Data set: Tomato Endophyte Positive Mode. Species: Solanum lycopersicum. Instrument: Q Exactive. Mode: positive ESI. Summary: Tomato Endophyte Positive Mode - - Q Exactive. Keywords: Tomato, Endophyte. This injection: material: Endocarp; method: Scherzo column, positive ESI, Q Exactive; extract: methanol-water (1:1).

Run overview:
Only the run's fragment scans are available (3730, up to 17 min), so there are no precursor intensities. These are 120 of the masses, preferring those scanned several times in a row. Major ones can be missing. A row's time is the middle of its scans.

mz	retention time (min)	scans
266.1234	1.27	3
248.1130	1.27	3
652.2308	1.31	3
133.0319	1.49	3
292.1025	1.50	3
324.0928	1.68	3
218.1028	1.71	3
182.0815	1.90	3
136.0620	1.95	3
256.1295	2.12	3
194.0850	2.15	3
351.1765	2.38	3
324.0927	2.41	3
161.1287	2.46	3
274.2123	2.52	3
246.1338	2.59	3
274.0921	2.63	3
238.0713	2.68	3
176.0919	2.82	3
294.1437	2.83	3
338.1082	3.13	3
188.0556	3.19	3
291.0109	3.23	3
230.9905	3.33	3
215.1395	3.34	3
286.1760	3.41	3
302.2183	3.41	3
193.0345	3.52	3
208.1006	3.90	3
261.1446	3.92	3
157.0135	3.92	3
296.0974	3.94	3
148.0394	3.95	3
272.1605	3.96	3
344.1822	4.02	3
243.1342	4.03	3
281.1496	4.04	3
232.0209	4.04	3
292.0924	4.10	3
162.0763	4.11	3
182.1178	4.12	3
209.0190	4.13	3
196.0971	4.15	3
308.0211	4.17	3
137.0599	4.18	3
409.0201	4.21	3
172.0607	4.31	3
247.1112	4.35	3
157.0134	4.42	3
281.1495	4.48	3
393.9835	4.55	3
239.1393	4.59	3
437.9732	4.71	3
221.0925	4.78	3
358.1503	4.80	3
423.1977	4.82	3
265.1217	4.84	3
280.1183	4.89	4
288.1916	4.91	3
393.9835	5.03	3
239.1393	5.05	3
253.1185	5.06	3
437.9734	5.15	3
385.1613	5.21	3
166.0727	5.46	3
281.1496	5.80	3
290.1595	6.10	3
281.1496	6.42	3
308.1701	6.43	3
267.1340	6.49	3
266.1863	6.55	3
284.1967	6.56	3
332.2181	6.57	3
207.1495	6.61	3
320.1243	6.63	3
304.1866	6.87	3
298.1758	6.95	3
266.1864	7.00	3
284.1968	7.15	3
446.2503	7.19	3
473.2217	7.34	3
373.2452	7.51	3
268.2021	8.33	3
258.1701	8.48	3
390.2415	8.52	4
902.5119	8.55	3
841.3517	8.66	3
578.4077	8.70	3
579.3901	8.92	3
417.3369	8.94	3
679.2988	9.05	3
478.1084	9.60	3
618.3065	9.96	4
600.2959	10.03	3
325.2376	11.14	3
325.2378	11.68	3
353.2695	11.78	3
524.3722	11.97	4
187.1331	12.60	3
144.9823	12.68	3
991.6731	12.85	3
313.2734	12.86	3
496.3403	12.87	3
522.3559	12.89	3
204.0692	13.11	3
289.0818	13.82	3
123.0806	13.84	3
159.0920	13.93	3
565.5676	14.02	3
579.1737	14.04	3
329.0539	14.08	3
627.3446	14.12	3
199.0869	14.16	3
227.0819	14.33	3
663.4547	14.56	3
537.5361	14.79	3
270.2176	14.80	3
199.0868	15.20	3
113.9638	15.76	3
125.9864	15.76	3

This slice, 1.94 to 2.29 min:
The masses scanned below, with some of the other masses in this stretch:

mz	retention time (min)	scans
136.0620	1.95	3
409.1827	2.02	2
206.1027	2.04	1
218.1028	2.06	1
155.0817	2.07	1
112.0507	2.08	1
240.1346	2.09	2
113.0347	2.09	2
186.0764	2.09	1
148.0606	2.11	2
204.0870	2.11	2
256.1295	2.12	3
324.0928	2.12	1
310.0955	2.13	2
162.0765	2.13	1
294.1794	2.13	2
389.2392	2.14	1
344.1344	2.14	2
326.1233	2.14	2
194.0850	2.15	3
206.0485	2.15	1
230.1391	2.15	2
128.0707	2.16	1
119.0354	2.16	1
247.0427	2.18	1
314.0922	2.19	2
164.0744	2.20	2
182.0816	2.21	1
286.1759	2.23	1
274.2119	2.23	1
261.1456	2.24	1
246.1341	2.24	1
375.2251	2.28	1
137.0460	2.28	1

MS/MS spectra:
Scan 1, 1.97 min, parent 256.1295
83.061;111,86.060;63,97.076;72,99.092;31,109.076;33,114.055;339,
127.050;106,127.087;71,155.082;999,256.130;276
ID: The ion is C11H18N3O4+. Confidence 0.96.
Assigned peaks:
m/z 83.061 C4H7N2+
m/z 86.060 C4H8NO+
m/z 97.076 C5H9N2+
m/z 114.055 C5H8NO2+
m/z 127.050 C5H7N2O2+
m/z 127.087 C6H11N2O+
m/z 155.082 C7H11N2O2+
m/z 256.130 precursor

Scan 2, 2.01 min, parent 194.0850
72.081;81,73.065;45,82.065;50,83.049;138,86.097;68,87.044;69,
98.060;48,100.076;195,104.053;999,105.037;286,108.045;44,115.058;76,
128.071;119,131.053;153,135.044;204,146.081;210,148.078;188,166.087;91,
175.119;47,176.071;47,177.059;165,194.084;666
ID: Tentative composition C7H16NO3S+. Confidence 0.75.
Assigned peaks:
m/z 72.081 C4H10N+
m/z 73.065 C4H9O+
m/z 82.065 C5H8N+
m/z 83.049 C5H7O+
m/z 86.097 C5H12N+
m/z 87.044 C4H7O2+
m/z 98.060 C5H8NO+
m/z 100.076 C5H10NO+ loss of C2H6O2S
m/z 104.053 C4H10NS+ loss of C3H6O3
m/z 105.037 C4H9OS+ loss of C3H7NO2
m/z 108.045 C6H6NO+
m/z 115.058 C6H11S+ loss of CH5NO3
m/z 128.071 C6H10NO2+
m/z 131.053 C6H11OS+ loss of CH5NO2
m/z 146.081 C6H12NO3+ loss of CH4S
m/z 177.059 C7H13O3S+ loss of NH3
m/z 194.084 precursor

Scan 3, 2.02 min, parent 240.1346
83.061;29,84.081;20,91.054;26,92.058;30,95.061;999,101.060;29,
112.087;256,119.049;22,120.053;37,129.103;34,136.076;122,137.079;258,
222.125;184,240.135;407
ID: Likely formula C11H17N3O3 ([M+H]+, ion C11H18N3O3+). Confidence 0.99. Likely class: Fatty Acyls.
Assigned peaks:
m/z 95.061 C5H7N2+
m/z 112.087 C5H10N3+
m/z 136.076 C8H10NO+
m/z 222.125 C11H16N3O2+ loss of H2O
m/z 240.135 precursor

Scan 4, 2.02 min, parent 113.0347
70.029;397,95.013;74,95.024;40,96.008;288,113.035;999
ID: Likely Uracil, O=c1cc[nH]c(=O)[nH]1 (C4H4N2O2, [M+H]+). Confidence 0.80. Likely class: Diazines.
Assigned peaks:
m/z 70.029 C3H4NO+ loss of HNCO
m/z 95.024 C4H3N2O+ loss of H2O
m/z 96.008 C4H2NO2+ loss of NH3
m/z 113.035 precursor
Chance of each structure for C4H4N2O2 [M+H]+:
Uracil, O=c1cc[nH]c(=O)[nH]1: 0.80
other: 0.20

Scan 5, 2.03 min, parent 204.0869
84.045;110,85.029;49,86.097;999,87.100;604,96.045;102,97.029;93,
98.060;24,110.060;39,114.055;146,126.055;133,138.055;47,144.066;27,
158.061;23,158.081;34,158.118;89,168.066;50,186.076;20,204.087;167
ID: The ion is C8H14NO5+. Confidence 1.00.
Assigned peaks:
m/z 84.045 C4H6NO+
m/z 85.029 C4H5O2+
m/z 86.097 C5H12N+
m/z 96.045 C5H6NO+
m/z 97.029 C5H5O2+
m/z 114.055 C5H8NO2+ loss of C3H6O3
m/z 126.055 C6H8NO2+ loss of C2H6O3
m/z 138.055 C7H8NO2+
m/z 168.066 C8H10NO3+ loss of 2 H2O
m/z 204.087 precursor
Chance of each structure:
CN(C=O)C1C(O)OC(CO)C(O)C1O as [M+H-H2O]+: 0.14
CC1=NC2C(O1)OC(CO)C(O)C2O as [M+H]+: 0.04
other: 0.82

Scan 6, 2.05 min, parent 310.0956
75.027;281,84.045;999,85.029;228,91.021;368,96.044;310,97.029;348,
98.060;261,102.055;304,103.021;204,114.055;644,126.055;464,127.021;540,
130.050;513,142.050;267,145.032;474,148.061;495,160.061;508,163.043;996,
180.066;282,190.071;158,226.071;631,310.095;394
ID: Tentative composition C11H20NO7S+. Confidence 0.59.
Assigned peaks:
m/z 75.027 C3H7S+
m/z 84.045 C4H6NO+
m/z 85.029 C4H5O2+
m/z 91.021 C3H7OS+
m/z 96.044 C5H6NO+
m/z 97.029 C5H5O2+
m/z 98.060 C5H8NO+
m/z 102.055 C4H8NO2+
m/z 103.021 C4H7OS+
m/z 114.055 C5H8NO2+
m/z 126.055 C6H8NO2+
m/z 127.021 C6H7OS+
m/z 130.050 C5H8NO3+
m/z 142.050 C6H8NO3+
m/z 145.032 C6H9O2S+
m/z 148.061 C5H10NO4+
m/z 160.061 C6H10NO4+
m/z 163.043 C6H11O3S+
m/z 180.066 C9H10NO3+
m/z 190.071 C7H12NO5+
m/z 226.071 C10H12NO5+
m/z 310.095 precursor

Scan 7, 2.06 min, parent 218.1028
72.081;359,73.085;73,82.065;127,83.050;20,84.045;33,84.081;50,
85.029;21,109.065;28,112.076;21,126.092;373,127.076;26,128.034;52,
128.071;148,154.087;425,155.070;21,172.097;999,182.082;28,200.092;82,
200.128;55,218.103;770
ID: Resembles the [M+H]+ spectrum of a known compound (CC(NC(C(=O)O)C(C)O)C(=O)O, m/z 192.0866); the precursor differs by +C2H2. Ion C9H16NO5+, neutral C9H15NO5. Reads as C2H2 more (two carbons and a double bond). The scaffold is a hypothesis.
Assigned peaks:
m/z 82.065 C5H8N+
m/z 84.081 C5H10N+
m/z 126.092 C7H12NO+ loss of C2H4O4
m/z 128.071 C6H10NO2+ loss of C3H6O3
m/z 154.087 C8H12NO2+ loss of CH2O2 + H2O
m/z 172.097 C8H14NO3+ loss of CH2O2
m/z 182.082 C9H12NO3+ loss of 2 H2O
m/z 200.092 C9H14NO4+ loss of H2O
m/z 218.103 precursor

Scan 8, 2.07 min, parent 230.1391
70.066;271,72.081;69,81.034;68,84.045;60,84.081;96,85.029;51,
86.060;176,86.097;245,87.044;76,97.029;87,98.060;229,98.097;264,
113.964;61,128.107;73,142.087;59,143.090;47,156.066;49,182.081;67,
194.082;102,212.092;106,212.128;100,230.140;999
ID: The ion is C11H20NO4+. Confidence 0.99.
Assigned peaks:
m/z 70.066 C4H8N+
m/z 72.081 C4H10N+
m/z 81.034 C5H5O+
m/z 84.045 C4H6NO+
m/z 84.081 C5H10N+
m/z 85.029 C4H5O2+
m/z 86.060 C4H8NO+
m/z 86.097 C5H12N+
m/z 87.044 C4H7O2+
m/z 97.029 C5H5O2+
m/z 98.060 C5H8NO+
m/z 98.097 C6H12N+
m/z 128.107 C7H14NO+
m/z 142.087 C7H12NO2+ loss of C4H8O2
m/z 156.066 C7H10NO3+ loss of C4H10O
m/z 182.081 C9H12NO3+
m/z 212.128 C11H18NO3+ loss of H2O
m/z 230.140 precursor

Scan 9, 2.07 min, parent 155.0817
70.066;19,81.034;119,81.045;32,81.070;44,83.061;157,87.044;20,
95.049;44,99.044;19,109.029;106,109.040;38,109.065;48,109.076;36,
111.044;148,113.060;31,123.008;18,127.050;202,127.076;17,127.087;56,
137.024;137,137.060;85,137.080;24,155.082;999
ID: The ion is C7H11N2O2+. Confidence 0.99.
Assigned peaks:
m/z 70.066 C4H8N+ loss of C3H3NO2
m/z 81.034 C5H5O+ loss of C2H6N2O
m/z 81.045 C4H5N2+ loss of C3H6O2
m/z 81.070 C6H9+ loss of CH2N2O2
m/z 83.061 C4H7N2+ loss of C3H4O2
m/z 87.044 C4H7O2+ loss of C3H4N2
m/z 95.049 C6H7O+ loss of CH4N2O
m/z 99.044 C5H7O2+ loss of C2H4N2
m/z 109.029 C6H5O2+ loss of CH6N2
m/z 109.040 C5H5N2O+ loss of C2H6O
m/z 109.076 C6H9N2+ loss of CH2O2
m/z 111.044 C6H7O2+ loss of CH4N2
m/z 113.060 C6H9O2+ loss of CH2N2
m/z 127.050 C5H7N2O2+ loss of C2H4
m/z 127.087 C6H11N2O+ loss of CO
m/z 155.082 precursor

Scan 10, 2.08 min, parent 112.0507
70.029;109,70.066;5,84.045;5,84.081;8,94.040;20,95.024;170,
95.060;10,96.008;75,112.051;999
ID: The ion is C4H6N3O+. Confidence 1.00.
Assigned peaks:
m/z 70.029 C3H4NO+ loss of CH2N2
m/z 94.040 C4H4N3+ loss of H2O
m/z 95.024 C4H3N2O+ loss of NH3
m/z 112.051 precursor

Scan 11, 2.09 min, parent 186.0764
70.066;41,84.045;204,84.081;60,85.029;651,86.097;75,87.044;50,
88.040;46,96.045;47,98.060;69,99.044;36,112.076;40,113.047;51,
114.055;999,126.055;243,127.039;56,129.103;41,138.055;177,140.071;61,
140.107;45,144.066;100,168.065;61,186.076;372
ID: The ion is C8H12NO4+. Confidence 1.00.
Assigned peaks:
m/z 70.066 C4H8N+
m/z 84.045 C4H6NO+
m/z 84.081 C5H10N+
m/z 85.029 C4H5O2+
m/z 86.097 C5H12N+ loss of C3O4
m/z 87.044 C4H7O2+ loss of C4H5NO2
m/z 88.040 C3H6NO2+ loss of C5H6O2
m/z 96.045 C5H6NO+ loss of C3H6O3
m/z 98.060 C5H8NO+ loss of C3H4O3
m/z 112.076 C6H10NO+ loss of C2H2O3
m/z 114.055 C5H8NO2+ loss of C3H4O2
m/z 126.055 C6H8NO2+ loss of C2H4O2
m/z 127.039 C6H7O3+ loss of C2H5NO
m/z 138.055 C7H8NO2+ loss of CH4O2
m/z 140.071 C7H10NO2+ loss of CH2O2
m/z 144.066 C6H10NO3+ loss of C2H2O
m/z 168.065 C8H10NO3+ loss of H2O
m/z 186.076 precursor

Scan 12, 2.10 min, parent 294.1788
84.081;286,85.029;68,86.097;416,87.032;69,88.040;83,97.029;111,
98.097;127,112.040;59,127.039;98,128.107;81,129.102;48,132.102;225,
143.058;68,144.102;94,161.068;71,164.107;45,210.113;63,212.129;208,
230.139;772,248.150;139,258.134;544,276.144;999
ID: Fragments with one fitting formula: 144.102 C7H14NO2+, 132.102 C6H14NO2+, 128.107 C7H14NO+, 127.039 C6H7O3+, 112.040 C5H6NO2+, 98.097 C6H12N+, 97.029 C5H5O2+, 88.040 C3H6NO2+, 86.097 C5H12N+, 85.029 C4H5O2+, 84.081 C5H10N+. Commonly read as 86.097 (leucine or isoleucine immonium), 84.081 (lysine or pipecolate immonium), though other structures fit. Ranked ion formulas (unconfirmed): C13H25N3NaO3+, score 0.08. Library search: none.

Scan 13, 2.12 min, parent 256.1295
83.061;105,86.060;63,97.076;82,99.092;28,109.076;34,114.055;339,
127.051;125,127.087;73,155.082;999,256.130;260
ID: The ion is C11H18N3O4+. Confidence 0.96. Likely class: Carboxylic acids and derivatives.
Assigned peaks:
m/z 83.061 C4H7N2+
m/z 86.060 C4H8NO+
m/z 97.076 C5H9N2+
m/z 114.055 C5H8NO2+
m/z 127.051 C5H7N2O2+
m/z 127.087 C6H11N2O+
m/z 155.082 C7H11N2O2+
m/z 256.130 precursor

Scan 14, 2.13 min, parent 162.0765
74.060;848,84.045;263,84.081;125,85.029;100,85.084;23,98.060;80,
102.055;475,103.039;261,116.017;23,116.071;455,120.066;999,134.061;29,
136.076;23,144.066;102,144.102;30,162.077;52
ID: The ion is C6H12NO4+. Possibly formed in the source. Confidence 1.00.
Assigned peaks:
m/z 74.060 C3H8NO+ loss of C3H4O3
m/z 84.045 C4H6NO+ loss of C2H6O3
m/z 84.081 C5H10N+ loss of CH2O4
m/z 85.029 C4H5O2+ loss of C2H7NO2
m/z 98.060 C5H8NO+ loss of CH2O2 + H2O
m/z 102.055 C4H8NO2+ loss of C2H4O2
m/z 103.039 C4H7O3+ loss of C2H5NO
m/z 116.071 C5H10NO2+ loss of CH2O2
m/z 120.066 C4H10NO3+ loss of C2H2O
m/z 144.066 C6H10NO3+ loss of H2O
m/z 162.077 precursor

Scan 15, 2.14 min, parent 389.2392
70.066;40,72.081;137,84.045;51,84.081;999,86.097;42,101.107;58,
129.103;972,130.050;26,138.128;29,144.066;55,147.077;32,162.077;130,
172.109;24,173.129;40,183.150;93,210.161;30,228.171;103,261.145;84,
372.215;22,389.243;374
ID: Likely formula C17H32N4O6 ([M+H]+, ion C17H33N4O6+). Confidence 0.99.
Assigned peaks:
m/z 72.081 C4H10N+
m/z 84.045 C4H6NO+
m/z 84.081 C5H10N+
m/z 86.097 C5H12N+
m/z 101.107 C5H13N2+
m/z 129.103 C6H13N2O+
m/z 144.066 C6H10NO3+
m/z 162.077 C6H12NO4+
m/z 173.129 C8H17N2O2+
m/z 183.150 C10H19N2O+
m/z 228.171 C11H22N3O2+
m/z 261.145 C11H21N2O5+
m/z 389.243 precursor

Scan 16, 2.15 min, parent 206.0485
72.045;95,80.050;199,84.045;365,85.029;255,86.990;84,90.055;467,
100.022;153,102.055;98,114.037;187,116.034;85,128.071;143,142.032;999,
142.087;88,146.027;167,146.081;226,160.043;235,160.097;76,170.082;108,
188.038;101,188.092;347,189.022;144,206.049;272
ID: Likely formula C7H11NO4S ([M+H]+, ion C7H12NO4S+). Confidence 0.86. Likely class: Carboxylic acids and derivatives.
Assigned peaks:
m/z 72.045 C3H6NO+
m/z 80.050 C5H6N+
m/z 84.045 C4H6NO+
m/z 85.029 C4H5O2+
m/z 86.990 C3H3OS+
m/z 90.055 C3H8NO2+
m/z 100.022 C4H6NS+
m/z 102.055 C4H8NO2+
m/z 114.037 C5H8NS+ loss of C2H4O4
m/z 116.034 C4H6NO3+ loss of C3H6OS
m/z 128.071 C6H10NO2+ loss of CH2O2S
m/z 142.032 C6H8NOS+ loss of CH2O2 + H2O
m/z 142.087 C7H12NO2+ loss of O2S
m/z 146.027 C5H8NO2S+ loss of C2H4O2
m/z 146.081 C6H12NO3+ loss of COS
m/z 160.043 C6H10NO2S+ loss of CH2O2
m/z 188.038 C7H10NO3S+ loss of H2O
m/z 189.022 C7H9O4S+ loss of NH3
m/z 206.049 precursor
Chance of each structure for C7H11NO4S [M+H]+:
4-[[(1R)-1-carboxy-2-sulfanylethyl]amino]but-2-enoic acid, O=C(O)C=CCNC(CS)C(=O)O: 0.15
O=C(O)CCC1NC(C(=O)O)CS1 (in silico): 0.05
other: 0.80

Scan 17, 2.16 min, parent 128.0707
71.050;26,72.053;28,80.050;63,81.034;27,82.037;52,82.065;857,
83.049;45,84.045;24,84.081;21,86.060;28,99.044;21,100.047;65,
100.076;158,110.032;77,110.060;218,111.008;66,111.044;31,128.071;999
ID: The ion is C6H10NO2+. Confidence 1.00.
Assigned peaks:
m/z 80.050 C5H6N+ loss of CH4O2
m/z 82.065 C5H8N+ loss of CH2O2
m/z 83.049 C5H7O+ loss of CH3NO
m/z 100.076 C5H10NO+ loss of CO
m/z 110.060 C6H8NO+ loss of H2O
m/z 128.071 precursor

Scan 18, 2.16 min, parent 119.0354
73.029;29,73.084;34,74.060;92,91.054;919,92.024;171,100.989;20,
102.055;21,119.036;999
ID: The ion is C5H3N4+. Another ion of the same compound would help confirm this.

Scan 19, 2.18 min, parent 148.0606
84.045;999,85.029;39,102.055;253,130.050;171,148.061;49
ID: C5H9NO4, seen as [M+H]+. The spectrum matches glutamic acid, OC(=O)CCC(N)C(=O)O (MSI level 2).
Assigned peaks:
m/z 84.045 C4H6NO+ loss of CH2O2 + H2O
m/z 85.029 C4H5O2+ loss of CH5NO2
m/z 102.055 C4H8NO2+ loss of CH2O2
m/z 130.050 C5H8NO3+ loss of H2O
m/z 148.061 precursor

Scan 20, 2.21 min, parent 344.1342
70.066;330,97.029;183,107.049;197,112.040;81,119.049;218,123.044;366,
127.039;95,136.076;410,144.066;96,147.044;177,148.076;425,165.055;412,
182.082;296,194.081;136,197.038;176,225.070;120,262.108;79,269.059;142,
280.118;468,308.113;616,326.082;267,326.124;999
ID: Likely N-Fructosyl tyrosine, O=C(O)C(Cc1ccc(O)cc1)NCC1(O)OC(CO)C(O)C1O or a close isomer (C15H21NO8, [M+H]+). Confidence 0.82. Likely class: Carboxylic acids and derivatives.
Assigned peaks:
m/z 70.066 C4H8N+
m/z 97.029 C5H5O2+
m/z 107.049 C7H7O+
m/z 112.040 C5H6NO2+
m/z 119.049 C8H7O+
m/z 123.044 C7H7O2+
m/z 127.039 C6H7O3+
m/z 136.076 C8H10NO+
m/z 144.066 C6H10NO3+
m/z 147.044 C9H7O2+
m/z 148.076 C9H10NO+
m/z 165.055 C9H9O3+
m/z 182.082 C9H12NO3+
m/z 194.081 C10H12NO3+
m/z 262.108 C14H16NO4+
m/z 280.118 C14H18NO5+ loss of CH2O2 + H2O
m/z 308.113 C15H18NO6+ loss of 2 H2O
m/z 326.124 C15H20NO7+ loss of H2O
Chance of each structure for C15H21NO8 [M+H]+:
N-Fructosyl tyrosine, O=C(O)C(Cc1ccc(O)cc1)NCC1(O)OC(CO)C(O)C1O: 0.39
N-(1-deoxy-fructopyranos-1-yl)-tyrosine betaine, O=C(O)C(Cc1ccc(O)cc1)NCC1(O)OCC(O)C(O)C1O: 0.24
O=C(O)C(Cc1ccc(O)cc1)NCC(=O)C(O)C(O)C(O)CO: 0.05
O=CC(NC(Cc1ccc(O)cc1)C(=O)O)C(O)C(O)C(O)CO (in silico): 0.03
other: 0.29

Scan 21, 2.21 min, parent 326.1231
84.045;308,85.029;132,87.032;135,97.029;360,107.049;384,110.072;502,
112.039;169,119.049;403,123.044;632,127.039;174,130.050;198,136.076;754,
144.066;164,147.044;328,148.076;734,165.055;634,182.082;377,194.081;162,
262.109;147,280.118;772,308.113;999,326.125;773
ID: Elutes with scan 20, and the two masses fit one molecule, C15H21NO8, as [M+H]+ there and [M+H-H2O]+ here. So this ion is probably C15H20NO7+.
Assigned peaks:
m/z 84.045 C4H6NO+
m/z 85.029 C4H5O2+
m/z 97.029 C5H5O2+
m/z 107.049 C7H7O+
m/z 112.039 C5H6NO2+
m/z 119.049 C8H7O+
m/z 123.044 C7H7O2+
m/z 127.039 C6H7O3+
m/z 130.050 C5H8NO3+
m/z 136.076 C8H10NO+
m/z 144.066 C6H10NO3+
m/z 147.044 C9H7O2+
m/z 148.076 C9H10NO+
m/z 165.055 C9H9O3+
m/z 182.082 C9H12NO3+
m/z 194.081 C10H12NO3+
m/z 262.109 C14H16NO4+ loss of CH2O2 + H2O
m/z 280.118 C14H18NO5+ loss of CH2O2
m/z 308.113 C15H18NO6+ loss of H2O
m/z 326.125 precursor

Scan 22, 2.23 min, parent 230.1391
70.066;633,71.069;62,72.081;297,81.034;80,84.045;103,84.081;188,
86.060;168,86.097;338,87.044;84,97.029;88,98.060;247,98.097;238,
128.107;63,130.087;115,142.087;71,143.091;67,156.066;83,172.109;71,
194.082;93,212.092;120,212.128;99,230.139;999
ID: The ion is C11H20NO4+. Confidence 0.99.
Assigned peaks:
m/z 70.066 C4H8N+
m/z 72.081 C4H10N+
m/z 81.034 C5H5O+
m/z 84.045 C4H6NO+
m/z 84.081 C5H10N+
m/z 86.060 C4H8NO+
m/z 86.097 C5H12N+
m/z 87.044 C4H7O2+
m/z 97.029 C5H5O2+
m/z 98.060 C5H8NO+
m/z 98.097 C6H12N+
m/z 128.107 C7H14NO+
m/z 130.087 C6H12NO2+
m/z 142.087 C7H12NO2+ loss of C4H8O2
m/z 156.066 C7H10NO3+ loss of C4H10O
m/z 212.128 C11H18NO3+ loss of H2O
m/z 230.139 precursor

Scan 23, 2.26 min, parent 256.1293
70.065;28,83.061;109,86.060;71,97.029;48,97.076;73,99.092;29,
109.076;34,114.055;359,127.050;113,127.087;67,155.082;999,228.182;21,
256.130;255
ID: The ion is C11H18N3O4+. Confidence 0.96. Likely class: Carboxylic acids and derivatives.
Assigned peaks:
m/z 83.061 C4H7N2+
m/z 86.060 C4H8NO+
m/z 97.029 C5H5O2+
m/z 97.076 C5H9N2+
m/z 114.055 C5H8NO2+
m/z 127.050 C5H7N2O2+
m/z 127.087 C6H11N2O+
m/z 155.082 C7H11N2O2+
m/z 256.130 precursor

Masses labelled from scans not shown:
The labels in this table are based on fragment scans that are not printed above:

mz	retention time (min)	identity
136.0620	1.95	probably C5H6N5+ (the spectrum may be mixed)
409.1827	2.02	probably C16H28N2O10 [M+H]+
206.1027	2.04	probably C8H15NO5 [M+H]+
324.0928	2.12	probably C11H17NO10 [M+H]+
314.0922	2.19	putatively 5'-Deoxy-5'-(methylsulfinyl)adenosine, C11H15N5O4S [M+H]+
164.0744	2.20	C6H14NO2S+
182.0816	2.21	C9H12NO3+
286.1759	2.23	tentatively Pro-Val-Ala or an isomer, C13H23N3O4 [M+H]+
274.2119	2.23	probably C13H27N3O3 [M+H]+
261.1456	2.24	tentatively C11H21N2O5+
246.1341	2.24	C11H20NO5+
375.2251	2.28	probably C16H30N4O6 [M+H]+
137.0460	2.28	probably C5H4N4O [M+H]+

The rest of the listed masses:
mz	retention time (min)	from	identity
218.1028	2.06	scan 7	probably C9H15NO5 [M+H]+
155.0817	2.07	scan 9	C7H11N2O2+
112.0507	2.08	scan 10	C4H6N3O+
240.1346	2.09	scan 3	probably C11H17N3O3 [M+H]+
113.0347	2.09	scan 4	likely Uracil, C4H4N2O2 [M+H]+
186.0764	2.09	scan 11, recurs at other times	C8H12NO4+ (perhaps background, or a peak's tail)
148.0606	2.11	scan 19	putatively glutamic acid, C5H9NO4 [M+H]+
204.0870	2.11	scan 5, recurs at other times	C8H14NO5+ (perhaps background, or a peak's tail)
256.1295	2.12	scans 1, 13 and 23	C11H18N3O4+
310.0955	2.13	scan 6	tentatively C11H20NO7S+
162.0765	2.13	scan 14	C6H12NO4+
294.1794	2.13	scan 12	not assigned
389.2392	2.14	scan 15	probably C17H32N4O6 [M+H]+
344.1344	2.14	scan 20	likely N-Fructosyl tyrosine or an isomer, C15H21NO8 [M+H]+
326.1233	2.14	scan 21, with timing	probably [M+H-H2O]+ of the molecule that gives 344.1344 (likely N-Fructosyl tyrosine or an isomer)
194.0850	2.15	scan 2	tentatively C7H16NO3S+
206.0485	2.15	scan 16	probably C7H11NO4S [M+H]+
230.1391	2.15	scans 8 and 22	C11H20NO4+
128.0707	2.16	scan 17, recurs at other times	C6H10NO2+ (perhaps background, or a peak's tail)
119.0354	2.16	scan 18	probably C5H3N4+
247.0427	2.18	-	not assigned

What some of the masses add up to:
- At 2.14 min, 2 masses probably come from one molecule, likely N-Fructosyl tyrosine or an isomer (C15H21NO8): 344.1344 [M+H]+ and 326.1233 [M+H-H2O]+.